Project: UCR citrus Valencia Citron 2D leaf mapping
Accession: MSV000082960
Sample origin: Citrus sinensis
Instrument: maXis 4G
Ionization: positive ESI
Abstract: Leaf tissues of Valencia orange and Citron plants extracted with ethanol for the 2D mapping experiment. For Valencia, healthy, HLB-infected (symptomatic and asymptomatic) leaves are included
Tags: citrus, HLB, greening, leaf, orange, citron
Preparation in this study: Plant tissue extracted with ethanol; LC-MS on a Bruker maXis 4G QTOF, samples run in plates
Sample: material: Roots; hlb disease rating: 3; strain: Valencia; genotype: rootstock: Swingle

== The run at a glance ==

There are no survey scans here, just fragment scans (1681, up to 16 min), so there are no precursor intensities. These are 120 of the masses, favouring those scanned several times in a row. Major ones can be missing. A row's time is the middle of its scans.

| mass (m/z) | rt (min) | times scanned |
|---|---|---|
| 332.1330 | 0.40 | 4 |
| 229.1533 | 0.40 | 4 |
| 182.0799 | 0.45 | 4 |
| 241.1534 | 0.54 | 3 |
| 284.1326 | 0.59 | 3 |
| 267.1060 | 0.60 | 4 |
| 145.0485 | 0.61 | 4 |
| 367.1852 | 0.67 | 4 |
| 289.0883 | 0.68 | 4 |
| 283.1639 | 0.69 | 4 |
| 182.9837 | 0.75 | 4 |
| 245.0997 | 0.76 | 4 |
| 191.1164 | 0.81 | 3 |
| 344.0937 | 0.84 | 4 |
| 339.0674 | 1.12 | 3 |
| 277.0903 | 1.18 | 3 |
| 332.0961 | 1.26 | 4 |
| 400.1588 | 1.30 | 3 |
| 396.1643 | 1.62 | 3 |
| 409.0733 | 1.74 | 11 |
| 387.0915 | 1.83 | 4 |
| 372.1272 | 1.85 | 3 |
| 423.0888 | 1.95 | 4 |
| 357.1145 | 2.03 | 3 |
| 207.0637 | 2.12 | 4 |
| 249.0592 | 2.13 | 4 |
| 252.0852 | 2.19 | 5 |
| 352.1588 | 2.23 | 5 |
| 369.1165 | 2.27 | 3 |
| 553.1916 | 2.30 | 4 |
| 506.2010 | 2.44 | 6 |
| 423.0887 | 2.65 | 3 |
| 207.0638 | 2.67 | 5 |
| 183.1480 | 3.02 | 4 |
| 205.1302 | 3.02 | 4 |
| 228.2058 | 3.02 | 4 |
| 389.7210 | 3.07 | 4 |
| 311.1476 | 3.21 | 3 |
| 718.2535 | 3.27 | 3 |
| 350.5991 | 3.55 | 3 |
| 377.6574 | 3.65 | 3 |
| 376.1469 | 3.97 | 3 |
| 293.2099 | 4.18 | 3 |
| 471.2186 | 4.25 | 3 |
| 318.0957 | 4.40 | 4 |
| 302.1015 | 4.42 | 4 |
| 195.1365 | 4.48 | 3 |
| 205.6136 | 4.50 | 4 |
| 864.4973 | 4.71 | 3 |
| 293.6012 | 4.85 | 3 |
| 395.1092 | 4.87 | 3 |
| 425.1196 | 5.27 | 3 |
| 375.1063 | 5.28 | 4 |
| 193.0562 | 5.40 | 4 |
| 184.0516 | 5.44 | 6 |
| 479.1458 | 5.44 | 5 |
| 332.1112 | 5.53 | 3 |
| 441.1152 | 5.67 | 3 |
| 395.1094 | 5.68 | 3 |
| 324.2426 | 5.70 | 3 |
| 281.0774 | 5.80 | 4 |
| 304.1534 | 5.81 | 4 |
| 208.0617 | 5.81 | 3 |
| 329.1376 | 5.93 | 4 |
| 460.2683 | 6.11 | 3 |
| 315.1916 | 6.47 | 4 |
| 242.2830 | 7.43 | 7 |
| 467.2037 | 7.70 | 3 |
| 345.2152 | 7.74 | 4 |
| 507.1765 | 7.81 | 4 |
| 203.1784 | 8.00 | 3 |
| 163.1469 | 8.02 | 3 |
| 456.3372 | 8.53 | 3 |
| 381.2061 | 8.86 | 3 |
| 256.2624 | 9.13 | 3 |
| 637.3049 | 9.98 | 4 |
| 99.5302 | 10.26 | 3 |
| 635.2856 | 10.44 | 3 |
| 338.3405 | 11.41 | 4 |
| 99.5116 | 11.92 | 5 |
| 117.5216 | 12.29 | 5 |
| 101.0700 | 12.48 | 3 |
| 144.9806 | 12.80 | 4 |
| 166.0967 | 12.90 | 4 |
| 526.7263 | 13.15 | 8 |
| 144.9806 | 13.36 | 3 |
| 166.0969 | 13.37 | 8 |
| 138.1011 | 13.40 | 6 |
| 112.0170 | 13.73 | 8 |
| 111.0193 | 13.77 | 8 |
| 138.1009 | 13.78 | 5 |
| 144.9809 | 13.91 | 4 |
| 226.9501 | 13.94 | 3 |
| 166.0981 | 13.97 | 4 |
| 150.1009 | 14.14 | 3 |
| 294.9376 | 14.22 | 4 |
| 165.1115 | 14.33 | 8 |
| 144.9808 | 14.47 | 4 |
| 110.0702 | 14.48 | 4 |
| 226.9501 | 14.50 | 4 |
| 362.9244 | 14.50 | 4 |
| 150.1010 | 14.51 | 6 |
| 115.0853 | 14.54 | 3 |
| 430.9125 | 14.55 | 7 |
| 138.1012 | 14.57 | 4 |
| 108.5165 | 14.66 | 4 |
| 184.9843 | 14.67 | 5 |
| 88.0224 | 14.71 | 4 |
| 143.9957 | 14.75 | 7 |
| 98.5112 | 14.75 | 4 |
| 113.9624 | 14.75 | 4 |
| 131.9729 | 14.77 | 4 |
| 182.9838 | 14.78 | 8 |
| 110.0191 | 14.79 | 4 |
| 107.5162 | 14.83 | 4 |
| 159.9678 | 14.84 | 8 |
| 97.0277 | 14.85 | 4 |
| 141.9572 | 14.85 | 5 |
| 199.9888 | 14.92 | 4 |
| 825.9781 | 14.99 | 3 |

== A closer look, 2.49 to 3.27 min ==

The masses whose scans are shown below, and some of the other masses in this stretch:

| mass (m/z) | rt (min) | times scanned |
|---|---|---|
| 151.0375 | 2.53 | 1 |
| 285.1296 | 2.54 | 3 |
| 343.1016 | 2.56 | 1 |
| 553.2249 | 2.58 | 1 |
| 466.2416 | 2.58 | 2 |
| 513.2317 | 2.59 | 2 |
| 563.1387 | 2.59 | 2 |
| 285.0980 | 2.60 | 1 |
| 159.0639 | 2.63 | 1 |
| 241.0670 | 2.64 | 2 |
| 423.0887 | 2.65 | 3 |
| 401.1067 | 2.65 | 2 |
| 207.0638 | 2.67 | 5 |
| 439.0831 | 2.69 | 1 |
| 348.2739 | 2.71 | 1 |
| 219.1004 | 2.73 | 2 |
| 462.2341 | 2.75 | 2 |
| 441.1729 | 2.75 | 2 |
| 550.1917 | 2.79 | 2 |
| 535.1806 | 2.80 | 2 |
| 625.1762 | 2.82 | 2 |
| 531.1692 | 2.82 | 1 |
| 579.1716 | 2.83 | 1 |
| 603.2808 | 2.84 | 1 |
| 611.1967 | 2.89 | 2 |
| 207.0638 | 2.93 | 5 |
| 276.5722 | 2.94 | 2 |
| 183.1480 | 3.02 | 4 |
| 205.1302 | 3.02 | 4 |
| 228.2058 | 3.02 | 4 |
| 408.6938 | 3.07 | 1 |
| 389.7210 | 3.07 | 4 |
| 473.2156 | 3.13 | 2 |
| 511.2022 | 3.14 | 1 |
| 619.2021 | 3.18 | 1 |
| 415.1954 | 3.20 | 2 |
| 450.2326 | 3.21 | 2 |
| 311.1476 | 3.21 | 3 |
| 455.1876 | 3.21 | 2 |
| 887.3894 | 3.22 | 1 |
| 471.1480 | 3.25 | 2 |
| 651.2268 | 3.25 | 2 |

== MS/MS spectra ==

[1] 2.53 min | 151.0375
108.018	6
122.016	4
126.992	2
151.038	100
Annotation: Ion formula probably C8H7O3+. This scan alone may not settle the call.

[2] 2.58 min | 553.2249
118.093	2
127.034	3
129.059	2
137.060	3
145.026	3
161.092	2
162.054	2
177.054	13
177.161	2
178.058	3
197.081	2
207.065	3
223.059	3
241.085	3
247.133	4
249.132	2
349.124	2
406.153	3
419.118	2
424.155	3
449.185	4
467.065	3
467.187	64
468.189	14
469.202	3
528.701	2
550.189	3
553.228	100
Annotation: Ion formula probably C25H38NaO12+. Confidence 0.51.
Peak assignments:
553.228 precursor
247.133 C15H19O3+
241.085 C15H13O3+
223.059 C11H11O5+
207.065 C11H11O4+
177.054 C10H9O3+
145.026 C7H6NaO2+
137.060 C8H9O2+
127.034 C4H8NaO3+

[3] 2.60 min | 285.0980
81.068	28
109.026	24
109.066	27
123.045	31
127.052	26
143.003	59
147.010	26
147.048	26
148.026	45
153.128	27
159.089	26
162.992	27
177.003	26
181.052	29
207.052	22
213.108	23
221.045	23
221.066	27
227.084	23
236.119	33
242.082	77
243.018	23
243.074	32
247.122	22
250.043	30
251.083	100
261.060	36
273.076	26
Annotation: Mass differences fit C6H10O5 to 123.045, C6H8O6 to 109.066.

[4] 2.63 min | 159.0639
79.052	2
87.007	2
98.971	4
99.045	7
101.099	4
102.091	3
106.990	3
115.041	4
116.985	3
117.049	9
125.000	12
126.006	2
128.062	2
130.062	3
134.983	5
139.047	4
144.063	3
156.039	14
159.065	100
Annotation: Ion formula probably C7H11O4+. This scan alone may not settle the call.

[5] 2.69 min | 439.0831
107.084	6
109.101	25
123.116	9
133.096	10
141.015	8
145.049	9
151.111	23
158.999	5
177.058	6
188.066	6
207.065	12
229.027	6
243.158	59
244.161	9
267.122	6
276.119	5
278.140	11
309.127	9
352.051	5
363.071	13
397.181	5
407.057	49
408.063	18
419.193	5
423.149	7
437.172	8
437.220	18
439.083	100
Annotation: Ion C17H20NaO12+, likely [M+Na]+ of C17H20O12; structure open. This scan alone may not settle the call. Confidence 0.73.
Peak assignments:
439.083 precursor
407.057 C16H16NaO11+ loss of CH4O
363.071 C17H15O9+
267.122 C14H19O5+ loss of C3HNaO7
207.065 C11H11O4+
151.111 C10H15O+
145.049 C6H9O4+
141.015 C4H6NaO4+
123.116 C9H15+
109.101 C8H13+

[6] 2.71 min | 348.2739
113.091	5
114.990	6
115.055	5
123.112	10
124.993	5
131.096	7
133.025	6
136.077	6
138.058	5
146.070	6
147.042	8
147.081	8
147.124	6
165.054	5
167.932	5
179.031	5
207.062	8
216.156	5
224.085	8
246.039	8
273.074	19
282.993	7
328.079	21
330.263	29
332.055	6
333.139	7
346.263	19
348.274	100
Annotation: Mass differences fit H2O to 330.263. Fragments with one fitting formula: 147.124 C5H15N4O+.

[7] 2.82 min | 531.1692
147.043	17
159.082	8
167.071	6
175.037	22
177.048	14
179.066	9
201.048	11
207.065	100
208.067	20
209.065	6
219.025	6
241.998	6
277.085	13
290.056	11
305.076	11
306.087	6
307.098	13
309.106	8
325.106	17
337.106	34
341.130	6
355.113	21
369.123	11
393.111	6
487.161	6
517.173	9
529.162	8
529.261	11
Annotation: Ion formula probably C23H31O14+. Confidence 0.83.
Peak assignments:
355.113 C20H19O6+
337.106 C20H17O5+
307.098 C12H19O9+
277.085 C18H13O3+
209.065 C7H13O7+
207.065 C11H11O4+
175.037 C10H7O3+
167.071 C9H11O3+
147.043 C9H7O2+

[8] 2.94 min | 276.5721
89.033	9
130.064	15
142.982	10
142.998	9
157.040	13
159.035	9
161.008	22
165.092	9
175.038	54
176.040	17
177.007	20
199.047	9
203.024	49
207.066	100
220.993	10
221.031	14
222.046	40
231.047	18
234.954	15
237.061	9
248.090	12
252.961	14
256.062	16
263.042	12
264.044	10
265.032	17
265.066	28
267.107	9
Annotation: Not annotated.

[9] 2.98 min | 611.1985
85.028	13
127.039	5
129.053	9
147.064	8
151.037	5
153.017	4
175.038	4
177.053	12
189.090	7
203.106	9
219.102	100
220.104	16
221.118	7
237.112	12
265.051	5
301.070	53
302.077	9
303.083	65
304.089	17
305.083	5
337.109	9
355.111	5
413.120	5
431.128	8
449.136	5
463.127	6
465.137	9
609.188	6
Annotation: Tentatively Hesperidin, COc1ccc(C2CC(=O)c3c(O)cc(OC4OC(COC5OC(C)C(O)C(O)C5O)C(O)C(O)C4O)cc3O2)cc1O or a related isomer (C28H34O15, [M+H]+). This scan alone may not settle the call. Confidence 0.51.
Peak assignments:
465.137 C22H25O11+ loss of C6H10O4
431.128 C22H23O9+ loss of C6H12O6
413.120 C22H21O8+ loss of C6H14O7
337.109 C13H21O10+
305.083 C12H17O9+
303.083 C16H15O6+
301.070 C16H13O6+
237.112 C13H17O4+
219.102 C13H15O3+
203.106 C13H15O2+
189.090 C12H13O2+
177.053 C10H9O3+
175.038 C10H7O3+
153.017 C7H5O4+
151.037 C8H7O3+
147.064 C6H11O4+
129.053 C6H9O3+
127.039 C6H7O3+
85.028 C4H5O2+
Candidates for C28H34O15 [M+H]+, with the chance of each:
Hesperidin, COc1ccc(C2CC(=O)c3c(O)cc(OC4OC(COC5OC(C)C(O)C(O)C5O)C(O)C(O)C4O)cc3O2)cc1O (0.19)
Clematin, COc1cc(C2CC(=O)c3c(O)cc(OC4OC(COC5OC(C)C(O)C(O)C5O)C(O)C(O)C4O)cc3O2)ccc1O (0.04)
COc1cc(O)cc(C2CC(=O)c3c(O)cc(OC4OC(CO)C(O)C(O)C4OC4OC(C)C(O)C(O)C4O)cc3O2)c1 (0.03)
other (0.74)

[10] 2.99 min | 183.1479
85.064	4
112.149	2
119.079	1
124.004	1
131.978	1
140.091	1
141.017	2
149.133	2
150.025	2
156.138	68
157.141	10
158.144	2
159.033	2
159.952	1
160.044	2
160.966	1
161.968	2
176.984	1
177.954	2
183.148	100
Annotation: Ion C10H19N2O+, likely [M+H]+ of C10H18N2O; structure open. This scan alone may not settle the call. Confidence 0.85.
Peak assignments:
183.148 precursor
156.138 C9H18NO+ loss of HCN
85.064 C5H9O+ loss of C5H10N2

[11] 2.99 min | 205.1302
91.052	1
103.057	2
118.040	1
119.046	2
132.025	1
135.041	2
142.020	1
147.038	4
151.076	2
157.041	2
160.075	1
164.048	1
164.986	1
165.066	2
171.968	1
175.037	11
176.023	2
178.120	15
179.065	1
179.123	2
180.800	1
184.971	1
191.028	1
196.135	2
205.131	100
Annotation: Elutes with scan 10, and the two masses fit one molecule, C10H18N2O, as [M+H]+ there and [M+Na]+ here. That would make the ion C10H18N2NaO+.

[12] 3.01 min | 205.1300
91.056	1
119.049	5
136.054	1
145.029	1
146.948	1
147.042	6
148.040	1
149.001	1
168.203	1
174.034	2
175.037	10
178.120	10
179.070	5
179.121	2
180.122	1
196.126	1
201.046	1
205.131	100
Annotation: Appears at about the same time as scan 10, and the two masses fit one molecule, C10H18N2O, as [M+H]+ there and [M+Na]+ here. So this ion is probably C10H18N2NaO+.

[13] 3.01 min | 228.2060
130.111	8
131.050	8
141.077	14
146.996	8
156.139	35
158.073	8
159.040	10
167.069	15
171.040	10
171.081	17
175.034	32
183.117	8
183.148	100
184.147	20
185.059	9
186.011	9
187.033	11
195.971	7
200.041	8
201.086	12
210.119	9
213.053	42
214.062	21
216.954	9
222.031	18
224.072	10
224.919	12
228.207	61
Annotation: Mass differences fit C2H7N to 183.148.

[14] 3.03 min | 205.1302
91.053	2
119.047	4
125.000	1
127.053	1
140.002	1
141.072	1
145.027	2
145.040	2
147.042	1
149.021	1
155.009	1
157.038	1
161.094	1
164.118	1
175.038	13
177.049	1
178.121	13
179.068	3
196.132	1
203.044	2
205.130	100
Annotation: Elutes with scan 10, and the two masses fit one molecule, C10H18N2O, as [M+H]+ there and [M+Na]+ here. The ion is then C10H18N2NaO+.

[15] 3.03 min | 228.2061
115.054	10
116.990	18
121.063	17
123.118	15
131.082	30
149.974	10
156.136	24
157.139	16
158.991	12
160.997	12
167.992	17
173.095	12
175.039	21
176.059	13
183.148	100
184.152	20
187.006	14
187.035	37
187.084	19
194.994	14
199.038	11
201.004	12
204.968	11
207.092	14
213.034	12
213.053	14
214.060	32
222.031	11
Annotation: Mass differences fit C2H7N to 183.148.

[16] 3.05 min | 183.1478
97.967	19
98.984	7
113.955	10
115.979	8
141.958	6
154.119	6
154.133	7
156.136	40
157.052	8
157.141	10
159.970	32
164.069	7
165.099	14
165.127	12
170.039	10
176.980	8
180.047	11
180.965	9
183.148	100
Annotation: Ion formula C10H19N2O+; adduct and structure open. This scan alone may not settle the call.

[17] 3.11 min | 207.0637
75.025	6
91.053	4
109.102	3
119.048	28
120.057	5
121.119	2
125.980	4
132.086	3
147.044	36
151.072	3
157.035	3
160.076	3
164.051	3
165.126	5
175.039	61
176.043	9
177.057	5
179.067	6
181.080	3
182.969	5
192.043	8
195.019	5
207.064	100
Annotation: [M+H-H2O]+ of C11H12O5, probably Sinapic acid, COc1cc(C=CC(=O)O)cc(OC)c1O. Confidence 0.78. Class: Cinnamic acids and derivatives. This scan alone may not settle the call.
Peak assignments:
207.064 precursor
175.039 C10H7O3+ loss of CH4O
147.044 C9H7O2+ coumaroyl acylium
119.048 C8H7O+ loss of C3H4O3
91.053 C7H7+ benzyl/tropylium
Candidates for C11H12O5 [M+H-H2O]+, with the chance of each:
Sinapic acid, COc1cc(C=CC(=O)O)cc(OC)c1O (0.78)
other (0.22)

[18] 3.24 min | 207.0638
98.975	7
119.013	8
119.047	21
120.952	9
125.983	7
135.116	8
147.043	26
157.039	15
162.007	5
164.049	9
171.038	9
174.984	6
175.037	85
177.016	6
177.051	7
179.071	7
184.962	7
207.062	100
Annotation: [M+H-H2O]+ of C11H12O5, probably Sinapic acid, COc1cc(C=CC(=O)O)cc(OC)c1O. This scan alone may not settle the call. Confidence 0.77.
Peak assignments:
207.062 precursor
177.016 C9H5O4+ loss of C2H6
175.037 C10H7O3+ loss of CH4O
147.043 C9H7O2+ coumaroyl acylium
119.047 C8H7O+ loss of C3H4O3
Candidates for C11H12O5 [M+H-H2O]+, with the chance of each:
Sinapic acid, COc1cc(C=CC(=O)O)cc(OC)c1O (0.77)
other (0.23)

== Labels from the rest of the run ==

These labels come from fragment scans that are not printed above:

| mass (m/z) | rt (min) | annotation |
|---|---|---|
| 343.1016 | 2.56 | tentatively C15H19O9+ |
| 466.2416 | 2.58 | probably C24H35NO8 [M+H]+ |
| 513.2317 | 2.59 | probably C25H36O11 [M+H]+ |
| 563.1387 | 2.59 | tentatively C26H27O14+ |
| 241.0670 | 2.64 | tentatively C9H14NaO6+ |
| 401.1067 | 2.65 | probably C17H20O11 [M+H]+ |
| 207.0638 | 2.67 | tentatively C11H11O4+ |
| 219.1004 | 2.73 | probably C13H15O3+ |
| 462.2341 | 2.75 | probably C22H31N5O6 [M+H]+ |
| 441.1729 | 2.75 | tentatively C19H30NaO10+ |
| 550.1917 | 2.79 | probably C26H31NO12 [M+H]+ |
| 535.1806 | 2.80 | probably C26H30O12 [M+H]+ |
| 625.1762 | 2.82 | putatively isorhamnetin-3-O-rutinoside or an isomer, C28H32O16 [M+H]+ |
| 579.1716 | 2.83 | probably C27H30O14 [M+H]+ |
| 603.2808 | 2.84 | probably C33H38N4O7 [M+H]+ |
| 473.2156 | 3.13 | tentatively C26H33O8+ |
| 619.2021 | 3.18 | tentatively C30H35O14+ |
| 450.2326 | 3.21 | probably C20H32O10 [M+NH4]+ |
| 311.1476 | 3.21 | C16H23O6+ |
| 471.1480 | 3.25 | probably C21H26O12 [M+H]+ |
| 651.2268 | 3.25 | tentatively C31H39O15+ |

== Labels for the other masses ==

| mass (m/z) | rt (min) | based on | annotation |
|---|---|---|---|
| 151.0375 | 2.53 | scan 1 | tentatively C8H7O3+ |
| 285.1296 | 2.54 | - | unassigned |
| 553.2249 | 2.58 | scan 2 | tentatively C25H38NaO12+ |
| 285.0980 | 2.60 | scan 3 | unassigned |
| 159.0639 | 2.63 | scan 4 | tentatively C7H11O4+ |
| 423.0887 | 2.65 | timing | probably [M+Na]+ of the molecule that gives 401.1067 (C17H20O11) |
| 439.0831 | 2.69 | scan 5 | probably C17H20O12 [M+Na]+ |
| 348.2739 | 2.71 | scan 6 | unassigned |
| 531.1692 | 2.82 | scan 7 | tentatively C23H31O14+ |
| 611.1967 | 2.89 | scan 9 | tentatively Hesperidin or an isomer, C28H34O15 [M+H]+ |
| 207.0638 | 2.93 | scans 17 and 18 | likely Sinapic acid, C11H12O5 [M+H-H2O]+ |
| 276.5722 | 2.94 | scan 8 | unassigned |
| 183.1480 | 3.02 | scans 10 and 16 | probably C10H18N2O [M+H]+ |
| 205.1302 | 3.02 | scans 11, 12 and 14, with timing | probably [M+Na]+ of the molecule that gives 183.1480 (C10H18N2O) |
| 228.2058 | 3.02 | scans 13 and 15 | unassigned |
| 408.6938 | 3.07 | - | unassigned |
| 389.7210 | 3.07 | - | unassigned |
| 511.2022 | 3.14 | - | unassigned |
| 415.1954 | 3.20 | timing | probably [M+H-H2O]+ of the molecule that gives 450.2326 (C20H32O10) |
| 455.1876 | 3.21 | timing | probably [M+Na]+ of the molecule that gives 450.2326 (C20H32O10) |
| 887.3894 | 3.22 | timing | probably [2M+Na]+ of the molecule that gives 450.2326 (C20H32O10) |

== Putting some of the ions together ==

- At 2.65 min, 2 masses probably come from one molecule, C17H20O11: 401.1067 [M+H]+ and 423.0887 [M+Na]+.
- At 3.02 min, 2 masses probably come from one molecule, C10H18N2O: 183.1480 [M+H]+ and 205.1302 [M+Na]+.
- At 3.21 min, 4 masses probably come from one molecule, C20H32O10: 450.2326 [M+NH4]+, 455.1876 [M+Na]+, 415.1954 [M+H-H2O]+ and 887.3894 [2M+Na]+.